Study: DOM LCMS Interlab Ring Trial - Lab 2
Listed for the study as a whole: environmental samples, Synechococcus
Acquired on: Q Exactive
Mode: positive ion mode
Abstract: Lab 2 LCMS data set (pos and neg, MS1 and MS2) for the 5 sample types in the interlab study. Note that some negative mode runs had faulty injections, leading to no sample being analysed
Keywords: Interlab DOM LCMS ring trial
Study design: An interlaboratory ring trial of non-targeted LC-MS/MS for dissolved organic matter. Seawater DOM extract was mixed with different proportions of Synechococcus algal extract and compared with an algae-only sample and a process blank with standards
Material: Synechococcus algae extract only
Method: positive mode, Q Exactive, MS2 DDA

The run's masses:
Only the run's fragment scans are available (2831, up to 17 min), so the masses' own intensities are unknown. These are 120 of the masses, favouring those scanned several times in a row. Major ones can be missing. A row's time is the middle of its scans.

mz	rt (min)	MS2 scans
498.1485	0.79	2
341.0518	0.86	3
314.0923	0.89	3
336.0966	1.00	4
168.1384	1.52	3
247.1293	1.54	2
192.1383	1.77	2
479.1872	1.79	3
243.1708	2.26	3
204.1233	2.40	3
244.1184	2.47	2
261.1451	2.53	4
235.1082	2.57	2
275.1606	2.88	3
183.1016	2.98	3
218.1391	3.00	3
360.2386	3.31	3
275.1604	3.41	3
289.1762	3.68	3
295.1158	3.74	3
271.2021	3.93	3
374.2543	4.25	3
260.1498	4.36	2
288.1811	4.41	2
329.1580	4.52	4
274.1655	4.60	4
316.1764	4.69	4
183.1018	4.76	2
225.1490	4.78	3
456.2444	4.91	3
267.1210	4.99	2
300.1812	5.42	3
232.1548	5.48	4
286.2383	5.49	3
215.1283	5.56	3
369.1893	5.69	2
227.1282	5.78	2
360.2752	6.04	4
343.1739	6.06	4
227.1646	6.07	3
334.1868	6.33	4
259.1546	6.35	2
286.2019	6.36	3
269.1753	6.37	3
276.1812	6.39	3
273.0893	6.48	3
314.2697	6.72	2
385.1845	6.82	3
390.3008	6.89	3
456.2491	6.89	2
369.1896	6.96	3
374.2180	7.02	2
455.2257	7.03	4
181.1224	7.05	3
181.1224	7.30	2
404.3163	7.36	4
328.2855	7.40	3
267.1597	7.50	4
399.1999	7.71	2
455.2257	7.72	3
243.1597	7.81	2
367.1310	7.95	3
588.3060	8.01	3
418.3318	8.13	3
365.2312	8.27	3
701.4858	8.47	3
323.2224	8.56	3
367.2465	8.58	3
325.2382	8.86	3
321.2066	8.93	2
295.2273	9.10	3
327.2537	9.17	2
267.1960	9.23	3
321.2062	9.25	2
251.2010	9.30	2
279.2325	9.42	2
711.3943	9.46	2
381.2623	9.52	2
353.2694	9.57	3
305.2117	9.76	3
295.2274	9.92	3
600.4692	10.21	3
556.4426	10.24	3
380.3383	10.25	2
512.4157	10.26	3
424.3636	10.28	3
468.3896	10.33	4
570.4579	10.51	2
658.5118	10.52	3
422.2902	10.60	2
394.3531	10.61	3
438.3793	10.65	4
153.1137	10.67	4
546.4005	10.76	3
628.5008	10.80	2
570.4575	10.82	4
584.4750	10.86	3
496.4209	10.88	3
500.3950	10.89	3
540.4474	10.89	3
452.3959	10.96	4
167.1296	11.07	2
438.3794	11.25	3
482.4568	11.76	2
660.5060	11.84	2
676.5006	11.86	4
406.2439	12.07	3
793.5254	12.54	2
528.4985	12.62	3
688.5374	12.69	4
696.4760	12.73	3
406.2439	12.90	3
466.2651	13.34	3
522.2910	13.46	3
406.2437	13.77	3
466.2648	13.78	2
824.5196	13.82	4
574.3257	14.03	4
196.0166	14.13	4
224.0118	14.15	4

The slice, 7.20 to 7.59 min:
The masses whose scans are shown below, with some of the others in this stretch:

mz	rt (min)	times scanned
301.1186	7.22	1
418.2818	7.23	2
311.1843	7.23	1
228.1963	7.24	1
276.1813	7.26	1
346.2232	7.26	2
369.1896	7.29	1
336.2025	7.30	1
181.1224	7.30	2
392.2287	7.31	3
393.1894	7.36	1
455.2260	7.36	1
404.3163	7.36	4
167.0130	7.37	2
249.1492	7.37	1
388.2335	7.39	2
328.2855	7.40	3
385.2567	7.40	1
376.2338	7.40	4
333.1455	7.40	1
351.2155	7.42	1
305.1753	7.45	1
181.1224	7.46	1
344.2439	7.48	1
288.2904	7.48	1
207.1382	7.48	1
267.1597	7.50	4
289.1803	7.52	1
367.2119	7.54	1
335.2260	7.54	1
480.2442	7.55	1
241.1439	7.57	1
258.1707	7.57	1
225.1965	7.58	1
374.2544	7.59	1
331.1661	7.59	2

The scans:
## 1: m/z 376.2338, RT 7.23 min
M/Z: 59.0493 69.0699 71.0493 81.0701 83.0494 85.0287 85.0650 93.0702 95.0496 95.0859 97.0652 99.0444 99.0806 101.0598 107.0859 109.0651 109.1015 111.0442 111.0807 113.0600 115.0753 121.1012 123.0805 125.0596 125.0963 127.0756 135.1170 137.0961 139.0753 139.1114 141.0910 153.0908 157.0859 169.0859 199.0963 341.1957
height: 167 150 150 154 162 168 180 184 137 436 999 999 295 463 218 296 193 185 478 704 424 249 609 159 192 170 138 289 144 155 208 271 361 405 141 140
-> Best ion formula, uncertain: C18H34NO7+.
Annotated peaks: 59.0493: C3H7O+ | 69.0699: C5H9+ | 71.0493: C4H7O+ | 81.0701: C6H9+ | 83.0494: C5H7O+ | 85.0287: C4H5O2+ | 85.0650: C5H9O+ | 93.0702: C7H9+ | 95.0496: C6H7O+ | 95.0859: C7H11+ | 97.0652: C6H9O+ | 99.0444: C5H7O2+ | 99.0806: C6H11O+ | 101.0598: C5H9O2+ | 107.0859: C8H11+ | 109.0651: C7H9O+ | 109.1015: C8H13+ | 111.0442: C6H7O2+ | 111.0807: C7H11O+ | 113.0600: C6H9O2+ | 115.0753: C6H11O2+ | 125.0596: C7H9O2+ | 127.0756: C7H11O2+ | 135.1170: C10H15+ | 139.0753: C8H11O2+ | 139.1114: C9H15O+ | 141.0910: C8H13O2+ | 153.0908: C9H13O2+ | 157.0859: C8H13O3+ | 169.0859: C9H13O3+ | 199.0963: C10H15O4+ (C8H19NO3 lost) | 341.1957: C18H29O6+ (H2O + NH3 lost)
Possible structures for C18H30O7 [M+NH4]+ (probability): 15% COC(=O)C=C(C)C(O)C1OCC(CC=CC(C)C(C)O)C(O)C1O | 7% COC(=O)C=C(C)CC1OCC(O)(CC=CC(C)C(C)O)C(O)C1O | 5% C=C(CC1OCC(CC2OC2C(C)C(C)O)C(O)C1O)C(C)C(=O)O | 3% COC(=O)C=C(C)CC1OCC(CC2OC2C(C)C(C)O)C(O)C1O (in silico) | 70% not listed

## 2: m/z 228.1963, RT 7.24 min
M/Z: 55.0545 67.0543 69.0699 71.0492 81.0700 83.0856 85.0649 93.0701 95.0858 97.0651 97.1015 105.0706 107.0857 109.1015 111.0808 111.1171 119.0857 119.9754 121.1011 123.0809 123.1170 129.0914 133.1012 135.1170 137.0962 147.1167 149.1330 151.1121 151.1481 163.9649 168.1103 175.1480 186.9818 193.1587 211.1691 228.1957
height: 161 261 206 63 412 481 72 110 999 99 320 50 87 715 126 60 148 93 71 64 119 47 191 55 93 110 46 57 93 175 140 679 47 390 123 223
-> Ion formula C13H26NO2+; adduct and structure open. Class: Fatty Acyls.
Annotated peaks: 55.0545: C4H7+ (C9H19NO2 lost) | 67.0543: C5H7+ (C8H19NO2 lost) | 69.0699: C5H9+ (C8H17NO2 lost) | 71.0492: C4H7O+ (C9H19NO lost) | 81.0700: C6H9+ (C7H17NO2 lost) | 83.0856: C6H11+ (C7H15NO2 lost) | 85.0649: C5H9O+ (C8H17NO lost) | 93.0701: C7H9+ | 95.0858: C7H11+ (C6H15NO2 lost) | 97.0651: C6H9O+ (C7H17NO lost) | 97.1015: C7H13+ (C6H13NO2 lost) | 105.0706: C8H9+ | 107.0857: C8H11+ | 109.1015: C8H13+ (C5H13NO2 lost) | 111.0808: C7H11O+ (C6H15NO lost) | 111.1171: C8H15+ (C5H11NO2 lost) | 119.0857: C9H11+ | 123.1170: C9H15+ (C4H11NO2 lost) | 129.0914: C7H13O2+ (C6H13N lost) | 133.1012: C10H13+ | 135.1170: C10H15+ | 147.1167: C11H15+ | 149.1330: C11H17+ | 151.1121: C10H15O+ | 151.1481: C11H19+ (C2H7NO2 lost) | 175.1480: C13H19+ (2 H2O + NH3 lost) | 193.1587: C13H21O+ (H2O + NH3 lost) | 211.1691: C13H23O2+ (NH3 lost) | 228.1957: C13H26NO2+ precursor

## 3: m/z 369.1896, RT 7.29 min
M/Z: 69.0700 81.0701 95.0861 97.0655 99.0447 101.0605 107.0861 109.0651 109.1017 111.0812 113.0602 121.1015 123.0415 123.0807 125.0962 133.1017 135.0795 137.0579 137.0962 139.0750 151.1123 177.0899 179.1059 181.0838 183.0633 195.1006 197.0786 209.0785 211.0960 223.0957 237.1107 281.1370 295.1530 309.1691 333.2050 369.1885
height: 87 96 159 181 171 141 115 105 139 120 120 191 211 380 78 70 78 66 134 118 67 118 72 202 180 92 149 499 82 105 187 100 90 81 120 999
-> Likely formula C17H30O7 ([M+Na]+, ion C17H30NaO7+).
Annotated peaks: 69.0700: C5H9+ | 81.0701: C6H9+ | 95.0861: C7H11+ | 97.0655: C6H9O+ | 99.0447: C5H7O2+ | 101.0605: C5H9O2+ | 107.0861: C8H11+ | 109.0651: C7H9O+ | 109.1017: C8H13+ | 111.0812: C7H11O+ | 113.0602: C6H9O2+ | 123.0415: C5H8NaO2+ | 133.1017: C10H13+ | 137.0579: C6H10NaO2+ | 139.0750: C8H11O2+ | 151.1123: C10H15O+ | 179.1059: C11H15O2+ | 181.0838: C8H14NaO3+ (C9H16O4 lost) | 183.0633: C7H12NaO4+ (C10H18O3 lost) | 197.0786: C8H14NaO4+ (C9H16O3 lost) | 209.0785: C9H14NaO4+ (C8H16O3 lost) | 211.0960: C11H15O4+ | 237.1107: C11H18NaO4+ (C6H12O3 lost) | 281.1370: C13H22NaO5+ (C4H8O2 lost) | 295.1530: C14H24NaO5+ (C3H6O2 lost) | 309.1691: C17H25O5+ | 369.1885: C17H30NaO7+ precursor

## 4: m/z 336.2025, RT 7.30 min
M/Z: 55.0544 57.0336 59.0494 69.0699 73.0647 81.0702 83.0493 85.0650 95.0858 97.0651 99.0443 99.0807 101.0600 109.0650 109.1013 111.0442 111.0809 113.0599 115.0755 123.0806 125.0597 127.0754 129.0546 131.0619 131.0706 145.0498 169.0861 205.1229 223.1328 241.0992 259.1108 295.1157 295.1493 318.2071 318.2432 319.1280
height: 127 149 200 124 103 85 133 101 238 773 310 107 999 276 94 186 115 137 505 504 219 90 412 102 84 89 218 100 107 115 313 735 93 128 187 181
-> Likely formula C15H26O7 ([M+NH4]+, ion C15H30NO7+).
Annotated peaks: 55.0544: C4H7+ | 57.0336: C3H5O+ | 59.0494: C3H7O+ | 69.0699: C5H9+ | 73.0647: C4H9O+ | 81.0702: C6H9+ | 83.0493: C5H7O+ | 85.0650: C5H9O+ | 95.0858: C7H11+ | 97.0651: C6H9O+ | 99.0443: C5H7O2+ | 99.0807: C6H11O+ | 101.0600: C5H9O2+ | 109.0650: C7H9O+ | 109.1013: C8H13+ | 111.0442: C6H7O2+ | 111.0809: C7H11O+ | 113.0599: C6H9O2+ | 115.0755: C6H11O2+ | 125.0597: C7H9O2+ | 127.0754: C7H11O2+ | 129.0546: C6H9O3+ | 131.0706: C6H11O3+ | 145.0498: C6H9O4+ (C9H21NO3 lost) | 169.0861: C9H13O3+ | 205.1229: C13H17O2+ | 223.1328: C13H19O3+

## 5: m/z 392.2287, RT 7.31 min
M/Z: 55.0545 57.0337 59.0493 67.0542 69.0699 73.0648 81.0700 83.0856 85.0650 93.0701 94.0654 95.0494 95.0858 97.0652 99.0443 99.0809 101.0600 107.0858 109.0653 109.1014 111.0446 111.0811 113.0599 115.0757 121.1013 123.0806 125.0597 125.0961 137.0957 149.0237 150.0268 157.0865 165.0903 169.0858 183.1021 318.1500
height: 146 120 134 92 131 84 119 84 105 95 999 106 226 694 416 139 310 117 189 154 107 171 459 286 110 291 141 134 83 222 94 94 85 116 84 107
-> Best ion formula, uncertain: C18H34NO8+.
Annotated peaks: 55.0545: C4H7+ | 57.0337: C3H5O+ | 59.0493: C3H7O+ | 67.0542: C5H7+ | 69.0699: C5H9+ | 73.0648: C4H9O+ | 81.0700: C6H9+ | 83.0856: C6H11+ | 85.0650: C5H9O+ | 93.0701: C7H9+ | 94.0654: C6H8N+ | 95.0494: C6H7O+ | 95.0858: C7H11+ | 97.0652: C6H9O+ | 99.0443: C5H7O2+ | 99.0809: C6H11O+ | 101.0600: C5H9O2+ | 107.0858: C8H11+ | 109.0653: C7H9O+ | 109.1014: C8H13+ | 111.0446: C6H7O2+ | 111.0811: C7H11O+ | 113.0599: C6H9O2+ | 115.0757: C6H11O2+ | 125.0597: C7H9O2+ | 149.0237: C8H5O3+ | 157.0865: C8H13O3+ | 165.0903: C10H13O2+ | 169.0858: C9H13O3+ | 183.1021: C10H15O3+

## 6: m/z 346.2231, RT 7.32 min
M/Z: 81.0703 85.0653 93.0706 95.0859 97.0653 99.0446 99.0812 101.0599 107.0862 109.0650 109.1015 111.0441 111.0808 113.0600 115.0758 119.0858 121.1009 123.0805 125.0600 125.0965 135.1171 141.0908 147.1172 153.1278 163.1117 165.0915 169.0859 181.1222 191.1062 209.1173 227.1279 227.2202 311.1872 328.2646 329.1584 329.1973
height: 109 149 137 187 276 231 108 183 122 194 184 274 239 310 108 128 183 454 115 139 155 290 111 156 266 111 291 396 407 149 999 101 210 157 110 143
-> Best ion formula, uncertain: C17H32NO6+.
Annotated peaks: 81.0703: C6H9+ | 85.0653: C5H9O+ | 93.0706: C7H9+ | 95.0859: C7H11+ | 97.0653: C6H9O+ | 99.0446: C5H7O2+ | 99.0812: C6H11O+ | 101.0599: C5H9O2+ | 107.0862: C8H11+ | 109.0650: C7H9O+ | 109.1015: C8H13+ | 111.0441: C6H7O2+ | 111.0808: C7H11O+ | 113.0600: C6H9O2+ | 115.0758: C6H11O2+ | 119.0858: C9H11+ | 125.0600: C7H9O2+ | 135.1171: C10H15+ | 141.0908: C8H13O2+ | 147.1172: C11H15+ | 153.1278: C10H17O+ (C7H15NO5 lost) | 163.1117: C11H15O+ | 165.0915: C10H13O2+ | 169.0859: C9H13O3+ (C8H19NO3 lost) | 181.1222: C11H17O2+ (C6H15NO4 lost) | 227.1279: C12H19O4+ (C5H13NO2 lost) | 329.1973: C17H29O6+ (NH3 lost)

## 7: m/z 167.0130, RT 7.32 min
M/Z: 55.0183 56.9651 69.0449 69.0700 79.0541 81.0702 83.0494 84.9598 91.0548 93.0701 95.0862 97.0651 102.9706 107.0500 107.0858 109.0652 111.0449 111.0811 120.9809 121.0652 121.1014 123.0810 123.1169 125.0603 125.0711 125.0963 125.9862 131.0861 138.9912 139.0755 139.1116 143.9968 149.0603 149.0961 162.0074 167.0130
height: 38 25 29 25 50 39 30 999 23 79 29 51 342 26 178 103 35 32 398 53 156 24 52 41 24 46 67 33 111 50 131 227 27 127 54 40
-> Likely inorganic or metal-containing ion.

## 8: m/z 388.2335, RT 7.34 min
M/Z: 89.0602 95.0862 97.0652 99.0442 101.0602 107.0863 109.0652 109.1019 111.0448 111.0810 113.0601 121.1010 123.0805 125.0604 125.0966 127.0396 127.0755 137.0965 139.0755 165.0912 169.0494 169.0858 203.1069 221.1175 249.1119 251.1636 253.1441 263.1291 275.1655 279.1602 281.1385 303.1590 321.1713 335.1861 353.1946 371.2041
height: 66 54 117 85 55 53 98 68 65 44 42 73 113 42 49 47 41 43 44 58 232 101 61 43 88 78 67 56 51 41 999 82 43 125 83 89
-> Likely formula C19H30O7 ([M+NH4]+, ion C19H34NO7+). Some main peaks are unassigned, so the spectrum may be mixed.

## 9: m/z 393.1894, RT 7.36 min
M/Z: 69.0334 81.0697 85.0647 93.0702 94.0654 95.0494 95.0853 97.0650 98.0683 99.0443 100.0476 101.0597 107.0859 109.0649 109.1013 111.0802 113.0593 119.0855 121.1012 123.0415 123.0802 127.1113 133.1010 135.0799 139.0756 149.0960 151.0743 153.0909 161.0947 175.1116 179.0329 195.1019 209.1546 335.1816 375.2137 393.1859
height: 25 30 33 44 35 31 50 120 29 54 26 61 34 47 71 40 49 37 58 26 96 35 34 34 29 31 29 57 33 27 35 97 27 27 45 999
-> Appears at about the same time as scan 8, and the two masses fit one molecule, C19H30O7, as [M+NH4]+ there and [M+Na]+ here. Going by this scan only: Small ions: 149.0960 C10H13O+, 133.1010 C10H13+, 119.0855 C9H11+, 111.0802 C7H11O+, 109.1013 C8H13+, 109.0649 C7H9O+, 107.0859 C8H11+, 101.0597 C5H9O2+, 99.0443 C5H7O2+, 97.0650 C6H9O+, 95.0853 C7H11+, 95.0494 C6H7O+, 94.0654 C6H8N+, 93.0702 C7H9+, 85.0647 C5H9O+, 81.0697 C6H9+, 69.0334 C4H5O+. Tentative formulas, best first: C19H30NaO7+ 0.18. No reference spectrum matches.

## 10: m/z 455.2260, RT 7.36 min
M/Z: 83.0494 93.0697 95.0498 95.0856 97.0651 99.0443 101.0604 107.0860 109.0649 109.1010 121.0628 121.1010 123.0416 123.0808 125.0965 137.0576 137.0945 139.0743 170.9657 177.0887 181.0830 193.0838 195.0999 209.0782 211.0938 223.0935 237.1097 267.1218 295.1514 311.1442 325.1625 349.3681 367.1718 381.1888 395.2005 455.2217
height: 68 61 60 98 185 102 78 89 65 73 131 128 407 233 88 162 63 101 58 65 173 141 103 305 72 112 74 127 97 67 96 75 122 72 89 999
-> Small ions: 109.1010 C8H13+, 109.0649 C7H9O+, 107.0860 C8H11+, 101.0604 C5H9O2+, 99.0443 C5H7O2+, 97.0651 C6H9O+, 95.0856 C7H11+, 95.0498 C6H7O+, 93.0697 C7H9+, 83.0494 C5H7O+. Tentative formulas, best first: C21H36NaO9+ 0.22. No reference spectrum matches.

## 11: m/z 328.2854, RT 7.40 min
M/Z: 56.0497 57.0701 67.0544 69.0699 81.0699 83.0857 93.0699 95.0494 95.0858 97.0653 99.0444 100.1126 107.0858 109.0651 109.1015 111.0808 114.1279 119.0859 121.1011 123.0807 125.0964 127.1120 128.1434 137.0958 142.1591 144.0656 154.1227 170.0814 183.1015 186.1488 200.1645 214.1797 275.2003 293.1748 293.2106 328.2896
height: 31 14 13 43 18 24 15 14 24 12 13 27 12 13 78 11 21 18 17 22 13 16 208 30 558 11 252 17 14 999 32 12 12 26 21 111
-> Ion formula C19H38NO3+; adduct and structure open.
Annotated peaks: 69.0699: C5H9+ | 109.1015: C8H13+ | 128.1434: C8H18N+ | 142.1591: C9H20N+ (C10H18O3 lost) | 154.1227: C9H16NO+ (C10H22O2 lost) | 186.1488: C10H20NO2+ (C9H18O lost)

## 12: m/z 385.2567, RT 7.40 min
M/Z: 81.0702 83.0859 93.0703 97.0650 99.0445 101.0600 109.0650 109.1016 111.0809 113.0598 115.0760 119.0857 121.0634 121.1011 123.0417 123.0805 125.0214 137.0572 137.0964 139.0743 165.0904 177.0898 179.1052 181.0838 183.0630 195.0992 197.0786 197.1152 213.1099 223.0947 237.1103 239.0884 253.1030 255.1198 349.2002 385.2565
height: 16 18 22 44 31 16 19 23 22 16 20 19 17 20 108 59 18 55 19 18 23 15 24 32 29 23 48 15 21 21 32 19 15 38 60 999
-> Small ions: 119.0857 C9H11+, 115.0760 C6H11O2+, 113.0598 C6H9O2+, 111.0809 C7H11O+, 109.1016 C8H13+, 109.0650 C7H9O+, 101.0600 C5H9O2+, 99.0445 C5H7O2+, 97.0650 C6H9O+, 93.0703 C7H9+, 83.0859 C6H11+, 81.0702 C6H9+. No confident formula. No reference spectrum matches.

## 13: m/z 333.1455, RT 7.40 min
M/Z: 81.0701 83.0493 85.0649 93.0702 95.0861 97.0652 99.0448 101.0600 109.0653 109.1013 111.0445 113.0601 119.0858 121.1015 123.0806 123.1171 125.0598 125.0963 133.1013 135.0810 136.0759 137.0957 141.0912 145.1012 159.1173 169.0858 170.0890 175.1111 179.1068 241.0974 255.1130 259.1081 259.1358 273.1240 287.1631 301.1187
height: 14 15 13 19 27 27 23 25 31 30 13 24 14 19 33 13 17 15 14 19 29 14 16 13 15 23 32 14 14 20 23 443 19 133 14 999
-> Likely formula C17H20N2O5 ([M+H]+, ion C17H21N2O5+).
Annotated peaks: 259.1081: C14H15N2O3+ (C3H6O2 lost) | 273.1240: C15H17N2O3+ (C2H4O2 lost) | 301.1187: C16H17N2O4+ (CH4O lost)

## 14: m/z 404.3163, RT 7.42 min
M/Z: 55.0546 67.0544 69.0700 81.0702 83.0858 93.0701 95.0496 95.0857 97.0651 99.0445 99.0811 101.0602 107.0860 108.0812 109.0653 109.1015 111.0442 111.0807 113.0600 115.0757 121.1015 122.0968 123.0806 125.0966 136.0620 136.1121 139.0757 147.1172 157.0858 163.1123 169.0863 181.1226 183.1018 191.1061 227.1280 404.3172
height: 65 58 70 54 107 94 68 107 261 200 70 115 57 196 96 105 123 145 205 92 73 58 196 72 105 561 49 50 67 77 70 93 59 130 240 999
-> Best ion formula, uncertain: C25H42NO3+.
Annotated peaks: 55.0546: C4H7+ | 67.0544: C5H7+ | 69.0700: C5H9+ | 81.0702: C6H9+ | 83.0858: C6H11+ | 93.0701: C7H9+ | 95.0496: C6H7O+ | 95.0857: C7H11+ | 97.0651: C6H9O+ | 99.0445: C5H7O2+ | 99.0811: C6H11O+ | 101.0602: C5H9O2+ | 107.0860: C8H11+ | 108.0812: C7H10N+ | 109.0653: C7H9O+ | 109.1015: C8H13+ | 111.0442: C6H7O2+ | 111.0807: C7H11O+ | 113.0600: C6H9O2+ | 115.0757: C6H11O2+ | 122.0968: C8H12N+ | 136.1121: C9H14N+ | 139.0757: C8H11O2+ | 147.1172: C11H15+ | 157.0858: C8H13O3+ | 163.1123: C11H15O+ | 169.0863: C9H13O3+ | 181.1226: C11H17O2+ | 183.1018: C10H15O3+ | 191.1061: C12H15O2+ | 404.3172: C25H42NO3+ precursor

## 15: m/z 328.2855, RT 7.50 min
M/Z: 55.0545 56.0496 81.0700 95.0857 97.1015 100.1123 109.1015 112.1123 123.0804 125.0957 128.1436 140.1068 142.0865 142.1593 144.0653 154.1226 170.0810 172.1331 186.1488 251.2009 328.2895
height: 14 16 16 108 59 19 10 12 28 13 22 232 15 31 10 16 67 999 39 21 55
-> Ion formula C19H38NO3+; adduct and structure open.
Annotated peaks: 95.0857: C7H11+ | 97.1015: C7H13+ | 140.1068: C8H14NO+ (C11H24O2 lost) | 172.1331: C9H18NO2+ (C10H20O lost)

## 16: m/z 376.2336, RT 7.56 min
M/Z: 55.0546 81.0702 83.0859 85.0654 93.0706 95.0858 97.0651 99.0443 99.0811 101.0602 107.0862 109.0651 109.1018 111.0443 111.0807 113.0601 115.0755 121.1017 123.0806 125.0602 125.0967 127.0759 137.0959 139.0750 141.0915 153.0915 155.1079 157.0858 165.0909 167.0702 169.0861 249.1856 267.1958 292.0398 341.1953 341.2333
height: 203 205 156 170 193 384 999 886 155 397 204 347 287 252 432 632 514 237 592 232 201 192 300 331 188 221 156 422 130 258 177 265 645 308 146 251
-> Likely formula C18H30O7 ([M+NH4]+, ion C18H34NO7+).
Annotated peaks: 55.0546: C4H7+ | 81.0702: C6H9+ | 83.0859: C6H11+ | 85.0654: C5H9O+ | 93.0706: C7H9+ | 95.0858: C7H11+ | 97.0651: C6H9O+ | 99.0443: C5H7O2+ | 99.0811: C6H11O+ | 101.0602: C5H9O2+ | 107.0862: C8H11+ | 109.0651: C7H9O+ | 109.1018: C8H13+ | 111.0443: C6H7O2+ | 111.0807: C7H11O+ | 113.0601: C6H9O2+ | 115.0755: C6H11O2+ | 125.0602: C7H9O2+ | 127.0759: C7H11O2+ | 139.0750: C8H11O2+ | 141.0915: C8H13O2+ | 153.0915: C9H13O2+ | 157.0858: C8H13O3+ | 165.0909: C10H13O2+ | 167.0702: C9H11O3+ | 169.0861: C9H13O3+ | 249.1856: C16H25O2+ | 267.1958: C16H27O3+ (C2H7NO4 lost) | 341.1953: C18H29O6+ (H2O + NH3 lost)

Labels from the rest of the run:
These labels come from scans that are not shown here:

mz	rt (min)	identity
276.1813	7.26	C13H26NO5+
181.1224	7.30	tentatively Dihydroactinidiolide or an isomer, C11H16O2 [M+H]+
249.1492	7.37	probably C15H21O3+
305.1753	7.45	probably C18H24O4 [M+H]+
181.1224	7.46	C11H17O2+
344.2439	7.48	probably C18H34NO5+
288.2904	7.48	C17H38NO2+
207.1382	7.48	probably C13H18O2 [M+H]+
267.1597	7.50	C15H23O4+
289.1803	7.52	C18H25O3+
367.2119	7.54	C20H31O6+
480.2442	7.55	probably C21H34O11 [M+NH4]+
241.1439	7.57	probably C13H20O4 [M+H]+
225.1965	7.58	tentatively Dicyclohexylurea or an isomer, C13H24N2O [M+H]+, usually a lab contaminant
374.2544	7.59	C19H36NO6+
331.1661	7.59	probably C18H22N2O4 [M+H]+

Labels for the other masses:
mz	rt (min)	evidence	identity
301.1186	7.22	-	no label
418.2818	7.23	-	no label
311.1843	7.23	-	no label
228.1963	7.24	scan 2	C13H26NO2+
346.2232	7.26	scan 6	tentatively C17H32NO6+
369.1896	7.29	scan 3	probably C17H30O7 [M+Na]+
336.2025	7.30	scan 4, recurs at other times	probably C15H26O7 [M+NH4]+ (perhaps background, or a peak's tail)
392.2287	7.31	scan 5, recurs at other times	tentatively C18H34NO8+ (perhaps background, or a peak's tail)
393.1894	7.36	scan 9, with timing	probably [M+Na]+ of the molecule that gives 388.2335 (C19H30O7)
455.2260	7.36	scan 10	no label
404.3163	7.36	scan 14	tentatively C25H42NO3+
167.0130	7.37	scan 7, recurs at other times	probably an inorganic or metal-containing ion (perhaps background, or a peak's tail)
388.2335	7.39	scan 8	probably C19H30O7 [M+NH4]+ (the spectrum may be mixed)
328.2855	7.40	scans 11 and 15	C19H38NO3+
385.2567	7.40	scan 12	no label
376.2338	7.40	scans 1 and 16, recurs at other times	probably C18H30O7 [M+NH4]+ (perhaps background, or a peak's tail)
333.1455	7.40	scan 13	probably C17H20N2O5 [M+H]+
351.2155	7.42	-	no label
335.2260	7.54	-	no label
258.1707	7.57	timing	probably [M+NH4]+ of the molecule that gives 241.1439 (C13H20O4)

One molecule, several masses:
- At 7.39 min, 2 masses probably come from one molecule, C19H30O7: 388.2335 [M+NH4]+ and 393.1894 [M+Na]+.
- At 7.57 min, 2 masses probably come from one molecule, C13H20O4: 241.1439 [M+H]+ and 258.1707 [M+NH4]+.